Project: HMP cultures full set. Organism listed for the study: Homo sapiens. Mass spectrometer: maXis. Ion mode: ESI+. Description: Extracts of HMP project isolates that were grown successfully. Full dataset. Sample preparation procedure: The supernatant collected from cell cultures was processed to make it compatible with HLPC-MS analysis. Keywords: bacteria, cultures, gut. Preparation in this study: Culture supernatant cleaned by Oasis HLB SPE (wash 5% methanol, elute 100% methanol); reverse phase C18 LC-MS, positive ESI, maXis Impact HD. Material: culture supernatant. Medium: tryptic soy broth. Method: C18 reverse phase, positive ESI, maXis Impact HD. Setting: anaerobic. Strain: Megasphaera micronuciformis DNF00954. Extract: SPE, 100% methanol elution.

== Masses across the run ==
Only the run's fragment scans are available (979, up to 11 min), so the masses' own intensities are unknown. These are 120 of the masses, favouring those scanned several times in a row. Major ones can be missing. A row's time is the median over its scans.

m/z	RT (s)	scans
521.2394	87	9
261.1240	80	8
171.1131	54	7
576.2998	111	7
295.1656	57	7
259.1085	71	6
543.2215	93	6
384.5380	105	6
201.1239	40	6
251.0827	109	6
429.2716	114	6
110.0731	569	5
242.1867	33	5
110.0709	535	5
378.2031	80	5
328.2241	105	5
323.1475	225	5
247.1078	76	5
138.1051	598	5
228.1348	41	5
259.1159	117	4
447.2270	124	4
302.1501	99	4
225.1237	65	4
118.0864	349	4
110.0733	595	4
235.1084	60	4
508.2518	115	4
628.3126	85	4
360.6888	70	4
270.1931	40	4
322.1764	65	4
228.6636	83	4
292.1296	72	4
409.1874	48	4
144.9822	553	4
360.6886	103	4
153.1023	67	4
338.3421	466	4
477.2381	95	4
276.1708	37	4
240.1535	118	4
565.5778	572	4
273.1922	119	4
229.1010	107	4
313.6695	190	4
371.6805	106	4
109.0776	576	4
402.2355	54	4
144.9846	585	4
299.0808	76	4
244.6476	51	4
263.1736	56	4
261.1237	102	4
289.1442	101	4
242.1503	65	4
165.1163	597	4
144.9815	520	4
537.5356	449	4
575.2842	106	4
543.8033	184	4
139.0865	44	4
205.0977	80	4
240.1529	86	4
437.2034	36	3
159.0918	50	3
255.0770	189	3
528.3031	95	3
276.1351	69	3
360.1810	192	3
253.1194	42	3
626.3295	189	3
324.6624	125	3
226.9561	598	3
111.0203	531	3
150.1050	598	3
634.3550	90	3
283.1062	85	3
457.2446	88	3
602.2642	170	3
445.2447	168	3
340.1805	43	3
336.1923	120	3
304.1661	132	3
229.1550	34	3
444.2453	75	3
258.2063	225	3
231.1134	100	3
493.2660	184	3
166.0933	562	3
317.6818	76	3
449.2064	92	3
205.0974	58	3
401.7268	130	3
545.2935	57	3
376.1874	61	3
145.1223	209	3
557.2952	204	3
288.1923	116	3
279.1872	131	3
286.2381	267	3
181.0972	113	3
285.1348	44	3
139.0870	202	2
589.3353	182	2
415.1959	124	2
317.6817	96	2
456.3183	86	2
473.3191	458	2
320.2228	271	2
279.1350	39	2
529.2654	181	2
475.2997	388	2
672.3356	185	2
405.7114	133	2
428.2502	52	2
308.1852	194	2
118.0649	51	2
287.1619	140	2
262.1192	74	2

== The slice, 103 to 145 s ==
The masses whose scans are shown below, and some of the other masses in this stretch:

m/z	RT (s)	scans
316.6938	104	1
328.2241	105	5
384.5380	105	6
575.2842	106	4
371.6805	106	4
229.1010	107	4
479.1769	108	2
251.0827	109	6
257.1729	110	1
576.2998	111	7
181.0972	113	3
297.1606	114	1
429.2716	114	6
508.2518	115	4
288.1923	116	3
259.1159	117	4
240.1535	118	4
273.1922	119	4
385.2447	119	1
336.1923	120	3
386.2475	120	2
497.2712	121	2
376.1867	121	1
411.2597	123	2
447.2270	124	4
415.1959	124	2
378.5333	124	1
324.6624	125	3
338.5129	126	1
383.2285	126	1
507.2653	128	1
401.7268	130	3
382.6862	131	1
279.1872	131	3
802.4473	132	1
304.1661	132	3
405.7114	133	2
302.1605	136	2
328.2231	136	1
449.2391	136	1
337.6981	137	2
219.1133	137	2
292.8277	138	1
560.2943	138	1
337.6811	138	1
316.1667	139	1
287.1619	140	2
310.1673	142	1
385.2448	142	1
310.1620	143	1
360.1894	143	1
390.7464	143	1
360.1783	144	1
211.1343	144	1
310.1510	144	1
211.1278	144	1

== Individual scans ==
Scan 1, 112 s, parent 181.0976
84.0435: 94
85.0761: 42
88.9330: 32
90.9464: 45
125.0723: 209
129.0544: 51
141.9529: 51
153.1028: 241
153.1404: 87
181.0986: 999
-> The ion is C9H13N2O2+. May be an in-source fragment.

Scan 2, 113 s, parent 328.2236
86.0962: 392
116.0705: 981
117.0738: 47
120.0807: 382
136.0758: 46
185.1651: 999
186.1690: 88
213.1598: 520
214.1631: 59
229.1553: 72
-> C16H30N3O4+; most likely C16H29N3O4 as [M+H]+. No structure assigned.
Assigned peaks: 229.1553 = C11H21N2O3+ loss of C5H9NO | 213.1598 = C11H21N2O2+ | 185.1651 = C10H21N2O+ | 136.0758 = C8H10NO+ | 116.0705 = C5H10NO2+ | 86.0962 = C5H12N+
Ranked candidates for C16H29N3O4 [M+H]+: Val-Leu-Pro, CC(C)CC(NC(=O)C(N)C(C)C)C(=O)N1CCCC1C(=O)O, p=0.29 | Val-Ile-Pro, CCC(C)C(NC(=O)C(N)C(C)C)C(=O)N1CCCC1C(=O)O, p=0.14 | Ile-Val-Pro, CCC(C)C(N)C(=O)NC(C(=O)N1CCCC1C(=O)O)C(C)C, p=0.06 | Leu-Val-Pro, CC(C)CC(N)C(=O)NC(C(=O)N1CCCC1C(=O)O)C(C)C, p=0.05 | not listed, p=0.46

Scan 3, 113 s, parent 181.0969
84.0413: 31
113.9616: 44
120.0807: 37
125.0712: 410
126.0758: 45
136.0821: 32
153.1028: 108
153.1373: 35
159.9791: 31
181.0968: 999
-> The ion is C9H13N2O2+. A better scan would help confirm this.
Assigned peaks: 181.0968 = C9H13N2O2+ precursor | 153.1028 = C8H13N2O+ loss of CO | 125.0712 = C6H9N2O+ loss of C3H4O

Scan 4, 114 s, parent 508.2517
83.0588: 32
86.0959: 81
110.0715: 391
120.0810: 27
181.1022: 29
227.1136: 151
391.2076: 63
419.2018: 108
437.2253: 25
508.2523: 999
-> C22H34N7O7+; most likely C22H33N7O7 as [M+H]+. No structure assigned. Class: Polypeptides.
Assigned peaks: 508.2523 = C22H34N7O7+ precursor | 419.2018 = C19H27N6O5+ loss of C3H7NO2 | 391.2076 = C18H27N6O4+ | 181.1022 = C14H13+ | 110.0715 = C5H8N3+ | 86.0959 = C5H12N+
Ranked candidates for C22H33N7O7 [M+H]+: CC(C)CC(NC(=O)CNC(=O)C1CCC(=O)N1)C(=O)NC(Cc1cnc[nH]1)C(=O)NC(C)C(=O)O (in silico), p=0.12 | CCC(C)C(NC(=O)CNC(=O)C1CCC(=O)N1)C(=O)NC(Cc1cnc[nH]1)C(=O)NC(C)C(=O)O (in silico), p=0.07 | not listed, p=0.81

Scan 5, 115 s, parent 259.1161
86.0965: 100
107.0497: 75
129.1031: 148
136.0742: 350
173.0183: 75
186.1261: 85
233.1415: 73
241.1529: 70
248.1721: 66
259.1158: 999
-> By mass alone: 129.1031 C6H13N2O+, 107.0497 C7H7O+, 86.0965 C5H12N+. Commonly read as 86.0965 (leucine or isoleucine immonium), though other structures fit. Formula: undetermined. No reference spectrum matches.

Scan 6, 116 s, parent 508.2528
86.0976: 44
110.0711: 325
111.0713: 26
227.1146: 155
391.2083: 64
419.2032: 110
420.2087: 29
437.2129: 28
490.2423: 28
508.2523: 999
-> C22H34N7O7+; most likely C22H33N7O7 as [M+H]+. No structure assigned.
Assigned peaks: 508.2523 = C22H34N7O7+ precursor | 490.2423 = C22H32N7O6+ loss of H2O | 437.2129 = C19H29N6O6+ loss of C3H5NO | 419.2032 = C19H27N6O5+ loss of C3H7NO2 | 391.2083 = C18H27N6O4+ | 227.1146 = C9H15N4O3+ | 110.0711 = C5H8N3+ | 86.0976 = C5H12N+
Ranked candidates for C22H33N7O7 [M+H]+: CCC(C)C(NC(=O)CNC(=O)C1CCC(=O)N1)C(=O)NC(Cc1cnc[nH]1)C(=O)NC(C)C(=O)O (in silico), p=0.21 | not listed, p=0.79

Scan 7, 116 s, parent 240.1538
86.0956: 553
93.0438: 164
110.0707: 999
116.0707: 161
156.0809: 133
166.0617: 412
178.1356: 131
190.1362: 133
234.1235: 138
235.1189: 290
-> By mass alone: 86.0956 C5H12N+. Commonly read as 86.0956 (leucine or isoleucine immonium), though other structures fit. Formula: undetermined. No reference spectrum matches.

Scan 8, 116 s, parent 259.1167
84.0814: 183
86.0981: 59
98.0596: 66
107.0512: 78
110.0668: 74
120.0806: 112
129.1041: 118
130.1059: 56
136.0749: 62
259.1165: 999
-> By mass alone: 84.0814 C5H10N+. Commonly read as 84.0814 (lysine or pipecolate immonium), though other structures fit. Formula: undetermined. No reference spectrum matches.

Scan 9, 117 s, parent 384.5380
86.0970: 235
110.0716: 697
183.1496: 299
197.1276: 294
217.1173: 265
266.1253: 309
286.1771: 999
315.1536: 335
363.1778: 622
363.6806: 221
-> By mass alone: 86.0970 C5H12N+. Commonly read as 86.0970 (leucine or isoleucine immonium), though other structures fit. Formula: undetermined. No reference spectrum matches.

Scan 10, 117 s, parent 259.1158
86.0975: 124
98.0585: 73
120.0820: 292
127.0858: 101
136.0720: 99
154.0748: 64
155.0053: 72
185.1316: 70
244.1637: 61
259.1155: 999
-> By mass alone: 86.0975 C5H12N+. Commonly read as 86.0975 (leucine or isoleucine immonium), though other structures fit. Formula: undetermined. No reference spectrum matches.

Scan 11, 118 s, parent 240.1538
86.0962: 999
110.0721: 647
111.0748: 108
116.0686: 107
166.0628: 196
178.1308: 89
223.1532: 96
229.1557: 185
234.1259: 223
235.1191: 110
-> By mass alone: 86.0962 C5H12N+. Commonly read as 86.0962 (leucine or isoleucine immonium), though other structures fit. Formula: undetermined. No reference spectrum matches.

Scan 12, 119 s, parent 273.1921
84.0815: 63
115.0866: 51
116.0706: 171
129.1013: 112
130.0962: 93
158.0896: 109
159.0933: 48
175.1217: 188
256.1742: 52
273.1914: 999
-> C12H25N4O3+; most likely C12H24N4O3 as [M+H]+. No structure assigned. Class: Carboxylic acids and derivatives.
Assigned peaks: 273.1914 = C12H25N4O3+ precursor | 175.1217 = C11H15N2+ | 130.0962 = C5H12N3O+ | 129.1013 = C6H13N2O+ | 116.0706 = C5H10NO2+ | 115.0866 = C5H11N2O+ | 84.0815 = C5H10N+
Ranked candidates for C12H24N4O3 [M+H]+: Arg-C6:0, CCCCCC(=O)NC(CCCNC(=N)N)C(=O)O (in silico), p=0.11 | not listed, p=0.89

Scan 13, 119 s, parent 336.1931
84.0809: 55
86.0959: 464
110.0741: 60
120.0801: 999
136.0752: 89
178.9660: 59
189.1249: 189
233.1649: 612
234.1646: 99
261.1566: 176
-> Best ion formula, uncertain: C17H26N3O4+.
Assigned peaks: 233.1649 = C14H21N2O+ | 189.1249 = C11H15N3+• | 136.0752 = C8H10NO+ | 86.0959 = C5H12N+ | 84.0809 = C5H10N+
Ranked candidates for C17H25N3O4 [M+H]+: Phe-Ile-Gly, CCC(C)C(NC(=O)C(N)Cc1ccccc1)C(=O)NCC(=O)O, p=0.20 | Phe-Leu-Gly, CC(C)CC(NC(=O)C(N)Cc1ccccc1)C(=O)NCC(=O)O, p=0.15 | Leu-Phe-Gly, CC(C)CC(N)C(=O)NC(Cc1ccccc1)C(=O)NCC(=O)O, p=0.10 | not listed, p=0.55

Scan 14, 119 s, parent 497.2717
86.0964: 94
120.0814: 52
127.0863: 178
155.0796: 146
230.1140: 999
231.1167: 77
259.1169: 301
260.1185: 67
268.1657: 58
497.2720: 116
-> Tentatively CCC(C)C(NC(=O)C1CCCN1C(=O)CN)C(=O)N1CCCC1C(=O)NC(CC(N)=O)C(=O)O or a related isomer (C22H36N6O7, [M+H]+).
Assigned peaks: 497.2720 = C22H37N6O7+ precursor | 268.1657 = C13H22N3O3+ | 230.1140 = C9H16N3O4+ | 155.0796 = C5H9N5O+• | 127.0863 = C6H11N2O+ | 86.0964 = C5H12N+
Ranked candidates for C22H36N6O7 [M+H]+: CCC(C)C(NC(=O)C1CCCN1C(=O)CN)C(=O)N1CCCC1C(=O)NC(CC(N)=O)C(=O)O, p=0.23 | CCC(C)C(NC(=O)CNC(=O)C1CCCN1)C(=O)N1CCCC1C(=O)NC(CC(N)=O)C(=O)O (in silico), p=0.04 | CC(C)CC(NC(=O)C1CCCN1C(=O)CN)C(=O)N1CCCC1C(=O)NC(CC(N)=O)C(=O)O (in silico), p=0.03 | not listed, p=0.70

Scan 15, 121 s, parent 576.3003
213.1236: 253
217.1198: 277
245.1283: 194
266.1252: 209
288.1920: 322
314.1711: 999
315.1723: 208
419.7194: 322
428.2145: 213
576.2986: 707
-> Best ion formula, uncertain: C28H42N5O8+. A better scan would help confirm this.
Assigned peaks: 576.2986 = C28H42N5O8+ precursor | 314.1711 = C14H24N3O5+ | 288.1920 = C13H26N3O4+ | 245.1283 = C14H17N2O2+ | 217.1198 = C9H17N2O4+ | 213.1236 = C10H17N2O3+

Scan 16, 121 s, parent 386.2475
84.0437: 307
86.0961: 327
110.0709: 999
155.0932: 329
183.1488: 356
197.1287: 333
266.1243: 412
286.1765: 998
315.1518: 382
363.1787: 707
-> C18H33N4O5+; most likely C18H32N4O5 as [M+H]+. No structure assigned. What was isolated is the M+1 isotope of that ion.

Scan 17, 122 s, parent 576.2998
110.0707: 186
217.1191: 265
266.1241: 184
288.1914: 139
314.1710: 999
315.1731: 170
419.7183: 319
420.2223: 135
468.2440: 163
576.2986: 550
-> Best ion formula, uncertain: C28H42N5O8+. A better scan would help confirm this.
Assigned peaks: 576.2986 = C28H42N5O8+ precursor | 468.2440 = C21H34N5O7+ | 420.2223 = C20H30N5O5+ | 314.1710 = C14H24N3O5+ | 288.1914 = C13H26N3O4+ | 217.1191 = C9H17N2O4+ | 110.0707 = C5H8N3+

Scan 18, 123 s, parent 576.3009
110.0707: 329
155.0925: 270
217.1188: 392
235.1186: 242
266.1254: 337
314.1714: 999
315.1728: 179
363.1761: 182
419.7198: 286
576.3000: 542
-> C28H42N5O8+; most likely C28H41N5O8 as [M+H]+. No structure assigned. A better scan would help confirm this.
Assigned peaks: 576.3000 = C28H42N5O8+ precursor | 363.1761 = C15H27N2O8+ | 314.1714 = C14H24N3O5+ | 266.1254 = C11H16N5O3+ | 217.1188 = C9H17N2O4+ | 155.0925 = C6H11N4O+ | 110.0707 = C5H8N3+

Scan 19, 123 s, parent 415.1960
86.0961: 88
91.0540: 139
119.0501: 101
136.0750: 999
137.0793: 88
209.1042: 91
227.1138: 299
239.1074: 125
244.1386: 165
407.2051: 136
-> Best ion formula, uncertain: C21H27N4O5+. A better scan would help confirm this.
Assigned peaks: 239.1074 = C16H15O2+ | 227.1138 = C9H15N4O3+ | 209.1042 = C9H13N4O2+ | 136.0750 = C8H10NO+ | 119.0501 = C8H7O+ | 91.0540 = C7H7+ | 86.0961 = C5H12N+

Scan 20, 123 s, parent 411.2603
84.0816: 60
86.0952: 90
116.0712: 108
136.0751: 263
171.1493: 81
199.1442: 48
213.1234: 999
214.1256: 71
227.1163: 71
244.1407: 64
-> Tentatively CC(C)C(N)C(=O)NC(C(=O)N1CCCC1C(=O)N1CCCC1C(=O)O)C(C)C or a related isomer (C20H34N4O5, [M+H]+).
Assigned peaks: 213.1234 = C10H17N2O3+ | 199.1442 = C10H19N2O2+ | 171.1493 = C9H19N2O+ | 136.0751 = C8H10NO+ | 116.0712 = C5H10NO2+ | 86.0952 = C5H12N+ | 84.0816 = C5H10N+

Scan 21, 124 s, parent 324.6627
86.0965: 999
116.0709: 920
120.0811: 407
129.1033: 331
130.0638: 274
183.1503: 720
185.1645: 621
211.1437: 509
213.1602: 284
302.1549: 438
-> By mass alone: 116.0709 C5H10NO2+, 86.0965 C5H12N+. Commonly read as 86.0965 (leucine or isoleucine immonium), though other structures fit. Formula: undetermined. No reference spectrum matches.

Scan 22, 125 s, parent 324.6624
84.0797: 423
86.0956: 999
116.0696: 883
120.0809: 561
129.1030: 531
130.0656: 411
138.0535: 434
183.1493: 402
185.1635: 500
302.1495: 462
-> By mass alone: 116.0696 C5H10NO2+, 86.0956 C5H12N+, 84.0797 C5H10N+. Commonly read as 86.0956 (leucine or isoleucine immonium), 84.0797 (lysine or pipecolate immonium), though other structures fit. Formula: undetermined. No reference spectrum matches.

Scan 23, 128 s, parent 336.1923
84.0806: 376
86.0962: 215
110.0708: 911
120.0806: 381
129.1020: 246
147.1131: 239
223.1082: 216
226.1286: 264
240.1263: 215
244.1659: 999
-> Tentatively Leu-Phe-Gly, CC(C)CC(N)C(=O)NC(Cc1ccccc1)C(=O)NCC(=O)O or a related isomer (C17H25N3O4, [M+H]+). Class: Polypeptides. A better scan would help confirm this.
Assigned peaks: 244.1659 = C11H22N3O3+ loss of C6H4O | 240.1263 = C15H16N2O+• | 223.1082 = C11H15N2O3+ | 147.1131 = C6H15N2O2+ | 129.1020 = C6H13N2O+ | 110.0708 = C5H8N3+ | 86.0962 = C5H12N+ | 84.0806 = C5H10N+
Ranked candidates for C17H25N3O4 [M+H]+: Leu-Phe-Gly, CC(C)CC(N)C(=O)NC(Cc1ccccc1)C(=O)NCC(=O)O, p=0.34 | Ile-Phe-Gly, CCC(C)C(N)C(=O)NC(Cc1ccccc1)C(=O)NCC(=O)O, p=0.06 | not listed, p=0.60

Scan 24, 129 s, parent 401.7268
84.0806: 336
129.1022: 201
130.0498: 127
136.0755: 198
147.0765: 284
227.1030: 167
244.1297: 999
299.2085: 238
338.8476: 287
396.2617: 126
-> By mass alone: 130.0498 C5H8NO3+, 84.0806 C5H10N+. Commonly read as 84.0806 (lysine or pipecolate immonium), though other structures fit. Formula: undetermined. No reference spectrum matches.

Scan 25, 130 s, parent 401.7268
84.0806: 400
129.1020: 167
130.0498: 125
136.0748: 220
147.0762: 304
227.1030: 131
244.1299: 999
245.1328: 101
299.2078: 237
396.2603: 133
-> By mass alone: 130.0498 C5H8NO3+, 84.0806 C5H10N+. Commonly read as 84.0806 (lysine or pipecolate immonium), though other structures fit. Formula: undetermined. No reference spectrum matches.

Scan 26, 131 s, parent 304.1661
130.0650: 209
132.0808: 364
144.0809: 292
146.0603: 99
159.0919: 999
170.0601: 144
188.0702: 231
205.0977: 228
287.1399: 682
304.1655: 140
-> Tentatively tryptophylvaline, CC(C)C(NC(=O)C(N)Cc1c[nH]c2ccccc12)C(=O)O or a related isomer (C16H21N3O3, [M+H]+). Class: Carboxylic acids and derivatives.
Assigned peaks: 304.1655 = C16H22N3O3+ precursor | 287.1399 = C16H19N2O3+ loss of NH3 | 205.0977 = C11H13N2O2+ loss of C5H9NO | 188.0702 = C11H10NO2+ | 170.0601 = C11H8NO+ | 159.0919 = C10H11N2+ | 146.0603 = C9H8NO+ | 144.0809 = C10H10N+ | 132.0808 = C9H10N+ | 130.0650 = C9H8N+

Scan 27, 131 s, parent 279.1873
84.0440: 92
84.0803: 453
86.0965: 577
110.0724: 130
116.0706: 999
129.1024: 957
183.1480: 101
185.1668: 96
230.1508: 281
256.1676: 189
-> Best ion formula, uncertain: C19H23N2+. A better scan would help confirm this. Some main peaks are unassigned, so the spectrum may be mixed.

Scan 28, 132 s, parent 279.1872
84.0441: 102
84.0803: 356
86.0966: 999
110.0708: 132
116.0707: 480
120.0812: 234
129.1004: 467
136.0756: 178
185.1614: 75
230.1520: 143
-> Best ion formula, uncertain: C19H23N2+. A better scan would help confirm this.
Assigned peaks: 86.0966 = C5H12N+ | 84.0803 = C5H10N+

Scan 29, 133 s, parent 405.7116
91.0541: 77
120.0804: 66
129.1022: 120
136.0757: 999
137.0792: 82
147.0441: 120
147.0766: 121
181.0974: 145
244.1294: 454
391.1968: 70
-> By mass alone: 91.0541 C7H7+. Formula: undetermined. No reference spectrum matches.

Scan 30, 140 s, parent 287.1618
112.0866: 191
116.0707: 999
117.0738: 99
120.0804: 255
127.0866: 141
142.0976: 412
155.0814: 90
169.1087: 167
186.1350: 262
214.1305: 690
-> By mass alone: 116.0707 C5H10NO2+. Formula: undetermined. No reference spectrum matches.

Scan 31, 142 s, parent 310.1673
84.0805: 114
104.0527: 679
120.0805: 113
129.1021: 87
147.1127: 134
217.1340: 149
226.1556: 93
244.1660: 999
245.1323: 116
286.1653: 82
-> By mass alone: 84.0805 C5H10N+. Tentative formulas, best first: C13H28NO5S+, score 0.13. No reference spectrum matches.

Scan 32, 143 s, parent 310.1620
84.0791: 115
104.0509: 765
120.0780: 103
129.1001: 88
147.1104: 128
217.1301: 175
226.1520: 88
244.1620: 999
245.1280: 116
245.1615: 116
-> Tentative formulas, best first: C17H22F2NO2+, score 0.18. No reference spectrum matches.

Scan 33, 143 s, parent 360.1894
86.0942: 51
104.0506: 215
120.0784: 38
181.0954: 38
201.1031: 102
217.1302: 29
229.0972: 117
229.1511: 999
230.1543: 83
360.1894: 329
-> Best ion formula, uncertain: C19H26N3O4+. A better scan would help confirm this. Some main peaks are unassigned, so the spectrum may be mixed.

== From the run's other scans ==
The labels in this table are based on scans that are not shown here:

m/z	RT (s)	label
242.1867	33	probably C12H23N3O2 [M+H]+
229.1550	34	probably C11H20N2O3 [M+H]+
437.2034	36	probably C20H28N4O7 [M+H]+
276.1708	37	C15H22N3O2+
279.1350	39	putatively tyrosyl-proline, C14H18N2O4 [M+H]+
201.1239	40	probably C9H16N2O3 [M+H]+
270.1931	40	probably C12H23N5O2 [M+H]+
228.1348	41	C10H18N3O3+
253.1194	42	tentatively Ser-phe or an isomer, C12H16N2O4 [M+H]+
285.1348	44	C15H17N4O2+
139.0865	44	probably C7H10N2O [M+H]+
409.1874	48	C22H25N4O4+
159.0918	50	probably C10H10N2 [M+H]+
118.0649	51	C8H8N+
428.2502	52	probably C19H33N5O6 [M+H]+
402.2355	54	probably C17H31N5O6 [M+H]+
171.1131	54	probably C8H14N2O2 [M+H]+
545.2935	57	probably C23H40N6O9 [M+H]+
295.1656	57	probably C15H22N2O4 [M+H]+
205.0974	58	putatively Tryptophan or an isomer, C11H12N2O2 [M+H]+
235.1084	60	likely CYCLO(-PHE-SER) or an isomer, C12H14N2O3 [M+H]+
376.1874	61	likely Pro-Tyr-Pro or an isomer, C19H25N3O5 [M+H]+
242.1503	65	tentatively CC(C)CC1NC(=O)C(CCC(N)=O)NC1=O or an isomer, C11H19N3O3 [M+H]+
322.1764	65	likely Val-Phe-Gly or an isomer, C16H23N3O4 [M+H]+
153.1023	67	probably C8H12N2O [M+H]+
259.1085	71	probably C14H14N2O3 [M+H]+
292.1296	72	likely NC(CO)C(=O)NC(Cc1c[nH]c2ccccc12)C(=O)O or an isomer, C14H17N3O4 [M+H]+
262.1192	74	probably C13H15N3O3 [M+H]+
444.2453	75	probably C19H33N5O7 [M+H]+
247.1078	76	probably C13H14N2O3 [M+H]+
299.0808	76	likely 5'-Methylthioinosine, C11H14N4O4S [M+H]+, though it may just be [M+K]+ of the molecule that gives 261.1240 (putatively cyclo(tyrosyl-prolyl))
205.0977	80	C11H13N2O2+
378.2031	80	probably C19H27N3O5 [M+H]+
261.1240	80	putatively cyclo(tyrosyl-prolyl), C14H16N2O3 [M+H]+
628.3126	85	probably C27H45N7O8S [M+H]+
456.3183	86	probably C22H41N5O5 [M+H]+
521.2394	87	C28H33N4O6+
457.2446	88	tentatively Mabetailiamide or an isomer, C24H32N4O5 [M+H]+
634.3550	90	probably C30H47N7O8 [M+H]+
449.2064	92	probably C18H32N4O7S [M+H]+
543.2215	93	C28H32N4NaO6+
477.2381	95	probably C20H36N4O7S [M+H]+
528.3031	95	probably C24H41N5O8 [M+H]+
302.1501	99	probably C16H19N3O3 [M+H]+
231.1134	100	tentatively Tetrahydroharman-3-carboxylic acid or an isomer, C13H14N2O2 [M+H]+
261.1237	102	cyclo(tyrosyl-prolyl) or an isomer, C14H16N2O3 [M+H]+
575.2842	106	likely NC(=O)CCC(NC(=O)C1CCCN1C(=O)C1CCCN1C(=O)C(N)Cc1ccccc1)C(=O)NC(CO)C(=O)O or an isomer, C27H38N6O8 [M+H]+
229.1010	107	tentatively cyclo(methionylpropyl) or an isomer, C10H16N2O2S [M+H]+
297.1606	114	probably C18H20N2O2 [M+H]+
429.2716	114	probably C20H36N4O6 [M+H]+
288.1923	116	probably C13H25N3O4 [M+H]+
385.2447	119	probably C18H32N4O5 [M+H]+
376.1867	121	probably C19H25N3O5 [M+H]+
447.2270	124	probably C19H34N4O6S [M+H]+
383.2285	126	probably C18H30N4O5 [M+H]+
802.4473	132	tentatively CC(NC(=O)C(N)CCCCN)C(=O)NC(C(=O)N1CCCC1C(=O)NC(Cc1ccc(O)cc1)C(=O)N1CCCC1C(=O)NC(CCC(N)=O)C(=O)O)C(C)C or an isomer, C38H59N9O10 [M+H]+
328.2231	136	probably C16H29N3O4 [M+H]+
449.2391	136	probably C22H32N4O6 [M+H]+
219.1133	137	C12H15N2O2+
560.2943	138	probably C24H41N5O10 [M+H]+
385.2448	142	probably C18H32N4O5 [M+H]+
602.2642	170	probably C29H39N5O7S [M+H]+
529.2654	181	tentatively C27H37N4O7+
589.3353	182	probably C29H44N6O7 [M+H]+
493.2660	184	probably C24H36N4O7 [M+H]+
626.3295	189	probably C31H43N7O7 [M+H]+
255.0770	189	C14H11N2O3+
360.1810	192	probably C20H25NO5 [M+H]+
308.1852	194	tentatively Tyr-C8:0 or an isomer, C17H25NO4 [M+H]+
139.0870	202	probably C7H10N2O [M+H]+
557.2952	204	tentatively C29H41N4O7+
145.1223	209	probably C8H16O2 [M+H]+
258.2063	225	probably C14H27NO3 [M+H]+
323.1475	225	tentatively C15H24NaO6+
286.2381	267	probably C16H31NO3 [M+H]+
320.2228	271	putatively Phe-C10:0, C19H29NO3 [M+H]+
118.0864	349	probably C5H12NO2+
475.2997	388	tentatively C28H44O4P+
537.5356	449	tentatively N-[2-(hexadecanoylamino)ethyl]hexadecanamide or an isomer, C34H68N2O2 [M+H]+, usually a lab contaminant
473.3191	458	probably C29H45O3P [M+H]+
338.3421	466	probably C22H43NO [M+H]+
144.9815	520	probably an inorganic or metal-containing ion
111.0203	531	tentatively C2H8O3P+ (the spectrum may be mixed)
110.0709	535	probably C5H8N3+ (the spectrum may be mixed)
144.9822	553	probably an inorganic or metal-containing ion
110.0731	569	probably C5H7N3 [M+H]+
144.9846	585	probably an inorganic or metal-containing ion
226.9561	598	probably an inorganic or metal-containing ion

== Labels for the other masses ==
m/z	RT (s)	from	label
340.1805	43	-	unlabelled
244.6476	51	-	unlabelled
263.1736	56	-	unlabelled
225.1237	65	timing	probably [M+H-NH3]+ of the molecule that gives 242.1503 (tentatively CC(C)CC1NC(=O)C(CCC(N)=O)NC1=O or an isomer)
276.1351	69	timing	probably [M+NH4]+ of the molecule that gives 259.1085 (C14H14N2O3)
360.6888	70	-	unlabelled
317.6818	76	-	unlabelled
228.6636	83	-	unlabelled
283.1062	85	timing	probably [M+Na]+ of the molecule that gives 261.1240 (putatively cyclo(tyrosyl-prolyl))
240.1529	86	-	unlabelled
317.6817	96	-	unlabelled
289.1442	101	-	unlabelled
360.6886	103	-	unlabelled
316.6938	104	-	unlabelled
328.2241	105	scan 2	probably C16H29N3O4 [M+H]+
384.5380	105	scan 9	unlabelled
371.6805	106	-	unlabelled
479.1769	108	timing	probably [2M+Na]+ of the molecule that gives 229.1010 (tentatively cyclo(methionylpropyl) or an isomer)
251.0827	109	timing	probably [M+Na]+ of the molecule that gives 229.1010 (tentatively cyclo(methionylpropyl) or an isomer)
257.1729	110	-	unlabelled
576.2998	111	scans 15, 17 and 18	probably C28H41N5O8 [M+H]+
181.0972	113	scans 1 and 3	probably C9H13N2O2+
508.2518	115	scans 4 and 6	probably C22H33N7O7 [M+H]+
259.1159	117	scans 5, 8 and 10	unlabelled
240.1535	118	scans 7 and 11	unlabelled
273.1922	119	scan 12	probably C12H24N4O3 [M+H]+
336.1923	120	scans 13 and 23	tentatively Leu-Phe-Gly or an isomer, C17H25N3O4 [M+H]+
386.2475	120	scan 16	perhaps an isotope peak of C18H33N4O5+
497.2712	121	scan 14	tentatively CCC(C)C(NC(=O)C1CCCN1C(=O)CN)C(=O)N1CCCC1C(=O)NC(CC(N)=O)C(=O)O or an isomer, C22H36N6O7 [M+H]+
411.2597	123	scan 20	tentatively CC(C)C(N)C(=O)NC(C(=O)N1CCCC1C(=O)N1CCCC1C(=O)O)C(C)C or an isomer, C20H34N4O5 [M+H]+
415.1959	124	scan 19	tentatively C21H27N4O5+
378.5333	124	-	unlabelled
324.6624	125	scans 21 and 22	unlabelled
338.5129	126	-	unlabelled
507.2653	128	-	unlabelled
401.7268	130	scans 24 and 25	unlabelled
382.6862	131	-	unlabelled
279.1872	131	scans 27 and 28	tentatively C19H23N2+ (the spectrum may be mixed)
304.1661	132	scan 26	tentatively tryptophylvaline or an isomer, C16H21N3O3 [M+H]+
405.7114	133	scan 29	unlabelled
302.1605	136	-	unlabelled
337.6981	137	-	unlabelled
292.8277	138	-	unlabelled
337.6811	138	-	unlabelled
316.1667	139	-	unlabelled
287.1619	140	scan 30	unlabelled
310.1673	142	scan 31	unlabelled
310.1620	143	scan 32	unlabelled
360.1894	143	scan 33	tentatively C19H26N3O4+ (the spectrum may be mixed)
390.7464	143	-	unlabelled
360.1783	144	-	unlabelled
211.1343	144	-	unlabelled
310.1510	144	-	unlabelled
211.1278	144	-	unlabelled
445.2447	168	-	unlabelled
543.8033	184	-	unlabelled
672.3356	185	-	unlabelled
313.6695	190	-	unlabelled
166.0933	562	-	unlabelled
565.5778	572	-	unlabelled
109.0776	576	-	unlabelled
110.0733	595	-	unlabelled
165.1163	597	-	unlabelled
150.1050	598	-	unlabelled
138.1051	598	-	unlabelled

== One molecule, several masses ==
- At 65 s, 2 masses probably come from one molecule, tentatively CC(C)CC1NC(=O)C(CCC(N)=O)NC1=O or an isomer (C11H19N3O3): 242.1503 [M+H]+ and 225.1237 [M+H-NH3]+.
- At 71 s, 2 masses probably come from one molecule, C14H14N2O3: 259.1085 [M+H]+ and 276.1351 [M+NH4]+.
- At 80 s, 2 masses probably come from one molecule, putatively cyclo(tyrosyl-prolyl) (C14H16N2O3): 261.1240 [M+H]+ and 283.1062 [M+Na]+.
- At 107 s, 3 masses probably come from one molecule, tentatively cyclo(methionylpropyl) or an isomer (C10H16N2O2S): 229.1010 [M+H]+, 251.0827 [M+Na]+ and 479.1769 [2M+Na]+.